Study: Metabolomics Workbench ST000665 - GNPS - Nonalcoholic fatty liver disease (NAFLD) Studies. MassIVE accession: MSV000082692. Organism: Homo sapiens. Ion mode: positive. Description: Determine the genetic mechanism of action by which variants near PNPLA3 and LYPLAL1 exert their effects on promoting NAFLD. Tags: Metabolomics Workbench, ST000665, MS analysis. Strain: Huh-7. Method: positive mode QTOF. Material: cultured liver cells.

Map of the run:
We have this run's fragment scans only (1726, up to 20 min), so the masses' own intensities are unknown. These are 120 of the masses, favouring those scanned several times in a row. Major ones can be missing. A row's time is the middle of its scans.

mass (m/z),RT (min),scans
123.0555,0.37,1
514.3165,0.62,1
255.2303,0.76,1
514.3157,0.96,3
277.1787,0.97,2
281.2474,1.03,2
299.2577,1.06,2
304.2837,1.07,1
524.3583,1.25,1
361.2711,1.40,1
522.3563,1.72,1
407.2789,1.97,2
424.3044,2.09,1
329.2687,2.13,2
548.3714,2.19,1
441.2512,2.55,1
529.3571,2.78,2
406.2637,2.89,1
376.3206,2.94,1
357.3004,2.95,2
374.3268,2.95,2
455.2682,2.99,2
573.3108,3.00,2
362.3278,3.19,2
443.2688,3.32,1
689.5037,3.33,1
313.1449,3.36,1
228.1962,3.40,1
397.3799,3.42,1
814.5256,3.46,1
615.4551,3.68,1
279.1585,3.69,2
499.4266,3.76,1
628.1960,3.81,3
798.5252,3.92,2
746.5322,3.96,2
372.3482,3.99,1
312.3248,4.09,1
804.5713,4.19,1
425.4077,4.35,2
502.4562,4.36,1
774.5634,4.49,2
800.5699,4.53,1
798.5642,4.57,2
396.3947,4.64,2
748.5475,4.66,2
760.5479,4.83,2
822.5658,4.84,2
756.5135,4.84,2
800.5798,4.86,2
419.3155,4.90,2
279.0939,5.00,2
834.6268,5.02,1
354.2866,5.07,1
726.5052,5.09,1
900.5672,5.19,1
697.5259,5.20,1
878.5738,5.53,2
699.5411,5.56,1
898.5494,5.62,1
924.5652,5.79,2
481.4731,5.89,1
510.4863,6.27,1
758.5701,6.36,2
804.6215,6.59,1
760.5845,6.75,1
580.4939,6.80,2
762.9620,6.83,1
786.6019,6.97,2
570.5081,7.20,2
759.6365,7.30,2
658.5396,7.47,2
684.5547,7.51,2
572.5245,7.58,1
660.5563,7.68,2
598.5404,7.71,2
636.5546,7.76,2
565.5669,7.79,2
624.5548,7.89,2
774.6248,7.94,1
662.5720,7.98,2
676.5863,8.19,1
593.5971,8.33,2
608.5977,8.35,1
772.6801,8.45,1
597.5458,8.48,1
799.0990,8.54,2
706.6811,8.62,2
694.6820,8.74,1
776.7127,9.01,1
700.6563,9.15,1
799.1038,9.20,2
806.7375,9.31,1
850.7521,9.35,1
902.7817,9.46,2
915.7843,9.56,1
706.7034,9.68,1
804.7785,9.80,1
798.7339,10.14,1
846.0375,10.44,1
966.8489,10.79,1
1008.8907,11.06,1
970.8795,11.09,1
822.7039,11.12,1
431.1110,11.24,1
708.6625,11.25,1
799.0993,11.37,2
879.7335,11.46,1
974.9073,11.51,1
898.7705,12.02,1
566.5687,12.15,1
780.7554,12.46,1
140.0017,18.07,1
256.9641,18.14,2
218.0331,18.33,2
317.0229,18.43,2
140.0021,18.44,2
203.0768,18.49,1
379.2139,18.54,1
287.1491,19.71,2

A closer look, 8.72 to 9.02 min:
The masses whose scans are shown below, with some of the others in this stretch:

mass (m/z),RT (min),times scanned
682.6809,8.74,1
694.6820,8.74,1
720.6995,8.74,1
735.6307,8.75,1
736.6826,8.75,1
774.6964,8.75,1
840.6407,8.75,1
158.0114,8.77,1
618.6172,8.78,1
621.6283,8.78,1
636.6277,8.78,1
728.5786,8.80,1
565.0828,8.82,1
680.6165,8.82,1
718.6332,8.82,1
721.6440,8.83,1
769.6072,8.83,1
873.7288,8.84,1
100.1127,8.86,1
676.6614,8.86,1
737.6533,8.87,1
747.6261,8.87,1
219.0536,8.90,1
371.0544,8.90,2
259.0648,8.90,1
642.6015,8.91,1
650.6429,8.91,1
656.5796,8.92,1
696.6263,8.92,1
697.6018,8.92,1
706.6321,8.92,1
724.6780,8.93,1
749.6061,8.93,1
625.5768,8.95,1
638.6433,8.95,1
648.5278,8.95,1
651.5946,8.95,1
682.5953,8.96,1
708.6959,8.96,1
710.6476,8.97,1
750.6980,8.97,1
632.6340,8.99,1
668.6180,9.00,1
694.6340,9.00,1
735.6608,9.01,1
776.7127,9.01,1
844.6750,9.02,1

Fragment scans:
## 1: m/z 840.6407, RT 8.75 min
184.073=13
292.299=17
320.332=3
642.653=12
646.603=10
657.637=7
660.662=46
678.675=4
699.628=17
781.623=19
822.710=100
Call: Tentative composition C48H91NO8P+.

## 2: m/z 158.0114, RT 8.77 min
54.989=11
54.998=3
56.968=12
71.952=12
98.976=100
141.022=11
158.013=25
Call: Reads as inorganic or metal-containing ion. Estimated probability 0.80.

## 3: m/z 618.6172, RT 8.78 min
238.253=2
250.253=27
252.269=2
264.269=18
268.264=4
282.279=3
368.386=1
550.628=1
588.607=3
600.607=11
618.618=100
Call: The ion is C41H80NO2+. Estimated probability 1.00.
Peak formulas, by exact mass:
  238.253 C16H32N+
  250.253 C17H32N+
  252.269 C17H34N+
  264.269 C18H34N+
  268.264 C17H34NO+
  282.279 C18H36NO+
  588.607 C40H78NO+ (CH2O lost)
  600.607 C41H78NO+ (H2O lost)
  618.618 C41H80NO2+ precursor

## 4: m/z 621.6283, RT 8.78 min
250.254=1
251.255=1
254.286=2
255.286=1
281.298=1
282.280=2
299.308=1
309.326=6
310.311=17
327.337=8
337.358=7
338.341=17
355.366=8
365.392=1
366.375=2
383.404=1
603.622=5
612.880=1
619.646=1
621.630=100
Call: C40H81N2O2+; most likely C40H80N2O2 as [M+H]+. No structure assigned. Estimated probability 0.99.
Structure candidates for C40H80N2O2 [M+H]+, most likely first:
  CCCCCCCCCCCCCCCCCCCC(=O)NCCNC(=O)CCCCCCCCCCCCCCCCC (in silico) 21%
  none of these 79%
Peak formulas, by exact mass:
  250.254 C17H32N+
  254.286 C17H36N+
  282.280 C18H36NO+
  309.326 C20H41N2+
  310.311 C20H40NO+
  327.337 C20H43N2O+
  337.358 C22H45N2+
  338.341 C22H44NO+
  365.392 C24H49N2+
  366.375 C24H48NO+
  603.622 C40H79N2O+ (H2O lost)
  621.630 C40H81N2O2+ precursor

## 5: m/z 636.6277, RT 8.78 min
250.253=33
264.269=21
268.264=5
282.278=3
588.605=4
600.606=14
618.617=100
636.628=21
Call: The ion is C41H82NO3+. Estimated probability 1.00.
Peak formulas, by exact mass:
  250.253 C17H32N+
  264.269 C18H34N+
  268.264 C17H34NO+
  600.606 C41H78NO+ (2 H2O lost)
  618.617 C41H80NO2+ (H2O lost)
  636.628 C41H82NO3+ precursor

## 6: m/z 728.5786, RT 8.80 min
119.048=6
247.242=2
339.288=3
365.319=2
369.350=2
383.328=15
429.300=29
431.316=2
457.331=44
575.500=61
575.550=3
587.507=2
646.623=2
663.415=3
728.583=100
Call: Tentative composition C45H78NO6+. Estimated probability 0.73.
Peak formulas, by exact mass:
  119.048 C8H7O+
  339.288 C21H39O3+
  429.300 C27H41O4+
  457.331 C29H45O4+
  728.583 C45H78NO6+ precursor

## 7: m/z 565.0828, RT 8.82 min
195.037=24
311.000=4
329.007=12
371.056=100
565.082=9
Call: Candidate ion formulas, none certain: C16H27N2O16P2+, score 0.23.

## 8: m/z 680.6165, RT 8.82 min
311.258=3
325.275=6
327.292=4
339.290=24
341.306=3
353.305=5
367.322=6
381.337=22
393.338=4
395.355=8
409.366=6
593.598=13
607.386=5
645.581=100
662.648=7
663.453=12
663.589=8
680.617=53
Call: DG 18:1_21:1, C42H78O5, [M+NH4]+; diacylglycerol by its class-specific fragments.
Peak formulas, by exact mass:
  325.275 C20H37O3+
  327.292 C20H39O3+
  339.290 C21H39O3+
  353.305 C22H41O3+
  367.322 C23H43O3+
  381.337 C24H45O3+
  395.355 C25H47O3+
  409.366 C26H49O3+
  645.581 C42H77O4+ (H2O + NH3 lost)
  680.617 C42H82NO5+ precursor

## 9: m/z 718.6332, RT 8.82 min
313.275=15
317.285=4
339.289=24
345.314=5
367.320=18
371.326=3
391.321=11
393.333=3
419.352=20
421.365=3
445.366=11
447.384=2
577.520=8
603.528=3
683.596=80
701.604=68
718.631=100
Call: DG 42:4, C45H80O5, [M+NH4]+; diacylglycerol by its class-specific fragments. Only the total of carbons and double bonds is known.
Peak formulas, by exact mass:
  313.275 C19H37O3+
  317.285 C22H37O+
  339.289 C21H39O3+
  345.314 C24H41O+
  367.320 C23H43O3+
  391.321 C25H43O3+
  419.352 C27H47O3+
  445.366 C29H49O3+
  577.520 C37H69O4+ (C8H15NO lost)
  683.596 C45H79O4+ (H2O + NH3 lost)
  718.631 C45H84NO5+ precursor

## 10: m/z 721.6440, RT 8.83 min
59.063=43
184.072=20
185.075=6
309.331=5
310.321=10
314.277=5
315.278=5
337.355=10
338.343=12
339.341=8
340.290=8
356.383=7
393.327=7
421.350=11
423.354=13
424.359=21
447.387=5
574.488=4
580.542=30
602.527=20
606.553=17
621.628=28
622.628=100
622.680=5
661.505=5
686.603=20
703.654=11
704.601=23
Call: The ion is C44H85N2O5+. Another ion of the same compound would help confirm this. Estimated probability 0.93.
Peak formulas, by exact mass:
  315.278 C21H35N2+
  338.343 C22H44NO+
  393.327 C27H41N2+
  447.387 C29H51O3+
  602.527 C39H70O4+•
  606.553 C41H70N2O+•
  621.628 C40H81N2O2+ (C4H4O3 lost)

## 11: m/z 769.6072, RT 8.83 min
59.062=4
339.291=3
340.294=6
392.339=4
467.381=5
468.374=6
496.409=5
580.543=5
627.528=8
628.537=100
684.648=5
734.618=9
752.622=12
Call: Tentative composition C47H81N2O6+. Another ion of the same compound would help confirm this. Estimated probability 0.71.
Peak formulas, by exact mass:
  627.528 C36H71N2O6+ (C11H10 lost)

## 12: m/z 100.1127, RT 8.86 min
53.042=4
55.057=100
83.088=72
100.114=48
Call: The ion is C6H14N+.

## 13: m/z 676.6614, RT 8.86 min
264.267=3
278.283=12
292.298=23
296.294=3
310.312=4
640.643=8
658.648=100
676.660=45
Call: Tentatively the lipid Cer 44:2;O2 (C44H85NO3, [M+H]+). Estimated probability 0.98.
Peak formulas, by exact mass:
  640.643 C44H82NO+ (2 H2O lost)
  658.648 C44H84NO2+ (H2O lost)
  676.660 C44H86NO3+ precursor

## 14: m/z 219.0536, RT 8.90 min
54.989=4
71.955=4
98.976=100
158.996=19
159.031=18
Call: Reads as metal adduct ion. Estimated probability 0.60.

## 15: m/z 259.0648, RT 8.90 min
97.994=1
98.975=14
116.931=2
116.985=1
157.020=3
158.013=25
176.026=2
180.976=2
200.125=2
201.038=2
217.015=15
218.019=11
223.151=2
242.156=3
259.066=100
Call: Reads as iron adduct ion (FeC13H17NO+). Estimated probability 0.67.

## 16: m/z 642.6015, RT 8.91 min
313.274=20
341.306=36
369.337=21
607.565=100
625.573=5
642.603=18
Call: Fragments are those of a diacylglycerol. Mass fits DG 36:0, C39H76O5, as [M+NH4]+.
Peak formulas, by exact mass:
  313.274 C19H37O3+
  341.306 C21H41O3+
  369.337 C23H45O3+
  607.565 C39H75O4+ (H2O + NH3 lost)
  642.603 C39H80NO5+ precursor

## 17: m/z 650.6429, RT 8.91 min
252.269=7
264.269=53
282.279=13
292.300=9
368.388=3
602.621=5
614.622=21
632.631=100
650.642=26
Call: Lipid: Cer 18:1;O2/24:0 (C42H83NO3, [M+H]+). Double-bond positions are not determined.
Peak formulas, by exact mass:
  252.269 C17H34N+
  264.269 C18H34N+
  282.279 C18H36NO+
  292.300 C20H38N+
  602.621 C41H80NO+ (CH4O2 lost)
  614.622 C42H80NO+ (2 H2O lost)
  650.642 C42H84NO3+ precursor

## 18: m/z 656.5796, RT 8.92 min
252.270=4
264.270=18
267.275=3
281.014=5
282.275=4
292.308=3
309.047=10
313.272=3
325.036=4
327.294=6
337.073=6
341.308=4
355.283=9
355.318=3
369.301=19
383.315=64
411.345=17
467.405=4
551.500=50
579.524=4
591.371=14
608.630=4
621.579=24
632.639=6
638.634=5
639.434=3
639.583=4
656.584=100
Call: The ion is C39H78NO6+. This scan alone may not settle the call.

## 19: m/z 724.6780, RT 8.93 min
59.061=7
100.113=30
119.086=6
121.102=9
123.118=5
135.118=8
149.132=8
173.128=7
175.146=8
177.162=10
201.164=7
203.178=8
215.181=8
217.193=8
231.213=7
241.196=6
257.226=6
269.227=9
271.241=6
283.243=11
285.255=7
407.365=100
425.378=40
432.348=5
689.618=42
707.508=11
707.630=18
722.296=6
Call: Small ions: 135.118 C10H15+, 123.118 C9H15+, 121.102 C9H13+, 119.086 C9H11+, 100.113 C6H14N+, 59.061 C2H7N2+.

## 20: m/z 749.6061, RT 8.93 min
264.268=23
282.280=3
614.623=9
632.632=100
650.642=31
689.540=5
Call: The ion is C47H82NaO5+. Another ion of the same compound would help confirm this.

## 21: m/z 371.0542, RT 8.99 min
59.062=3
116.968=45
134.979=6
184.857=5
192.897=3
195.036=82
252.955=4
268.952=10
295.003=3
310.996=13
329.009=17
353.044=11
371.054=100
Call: Reads as metal adduct ion. Estimated probability 0.78.

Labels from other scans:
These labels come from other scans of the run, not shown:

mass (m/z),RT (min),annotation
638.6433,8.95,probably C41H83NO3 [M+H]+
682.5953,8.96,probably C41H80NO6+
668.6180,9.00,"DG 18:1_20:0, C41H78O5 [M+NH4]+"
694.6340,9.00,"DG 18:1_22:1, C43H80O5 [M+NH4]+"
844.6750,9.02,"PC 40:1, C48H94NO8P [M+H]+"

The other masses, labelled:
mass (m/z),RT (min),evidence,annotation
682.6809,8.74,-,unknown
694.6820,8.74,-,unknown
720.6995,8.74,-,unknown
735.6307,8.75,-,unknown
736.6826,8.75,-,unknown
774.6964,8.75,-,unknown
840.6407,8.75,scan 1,tentatively C48H91NO8P+
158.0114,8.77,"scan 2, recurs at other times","probably an inorganic or metal-containing ion (perhaps background, or a peak's tail)"
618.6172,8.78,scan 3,C41H80NO2+
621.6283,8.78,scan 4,probably C40H80N2O2 [M+H]+
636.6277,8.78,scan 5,C41H82NO3+
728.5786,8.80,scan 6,tentatively C45H78NO6+
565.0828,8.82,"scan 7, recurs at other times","unknown (perhaps background, or a peak's tail)"
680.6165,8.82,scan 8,"DG 18:1_21:1, C42H78O5 [M+NH4]+"
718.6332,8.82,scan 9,"DG 42:4, C45H80O5 [M+NH4]+"
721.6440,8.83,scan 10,probably C44H85N2O5+
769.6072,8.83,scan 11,tentatively C47H81N2O6+
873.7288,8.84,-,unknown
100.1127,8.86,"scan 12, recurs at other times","probably C6H14N+ (perhaps background, or a peak's tail)"
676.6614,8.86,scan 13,"tentatively Cer 44:2;O2, C44H85NO3 [M+H]+"
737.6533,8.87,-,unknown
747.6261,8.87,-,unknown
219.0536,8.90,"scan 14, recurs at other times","probably a metal adduct ion (perhaps background, or a peak's tail)"
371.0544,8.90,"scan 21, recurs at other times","probably a metal adduct ion (perhaps background, or a peak's tail)"
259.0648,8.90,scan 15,probably an iron adduct ion
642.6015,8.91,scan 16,"DG 36:0, C39H76O5 [M+NH4]+"
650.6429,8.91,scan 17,"Cer 18:1;O2/24:0, C42H83NO3 [M+H]+"
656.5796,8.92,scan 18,probably C39H78NO6+
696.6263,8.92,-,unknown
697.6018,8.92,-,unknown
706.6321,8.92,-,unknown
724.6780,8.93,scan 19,unknown
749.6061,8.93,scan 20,probably C47H82NaO5+
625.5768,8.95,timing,probably [M+H]+ of the molecule that gives 642.6015 (DG 36:0)
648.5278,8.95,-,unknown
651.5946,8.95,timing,probably [M+H]+ of the molecule that gives 668.6180 (DG 18:1_20:0)
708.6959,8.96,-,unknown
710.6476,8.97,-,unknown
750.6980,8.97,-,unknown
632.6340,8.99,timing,probably [M+H-H2O]+ of the molecule that gives 650.6429 (Cer 18:1;O2/24:0)
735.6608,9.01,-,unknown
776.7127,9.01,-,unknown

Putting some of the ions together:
- At 8.91 min, 2 masses probably come from one molecule, DG 36:0 (C39H76O5): 642.6015 [M+NH4]+ and 625.5768 [M+H]+.
- At 8.91 min, 2 masses probably come from one molecule, Cer 18:1;O2/24:0 (C42H83NO3): 650.6429 [M+H]+ and 632.6340 [M+H-H2O]+.
- At 9.00 min, 2 masses probably come from one molecule, DG 18:1_20:0 (C41H78O5): 668.6180 [M+NH4]+ and 651.5946 [M+H]+.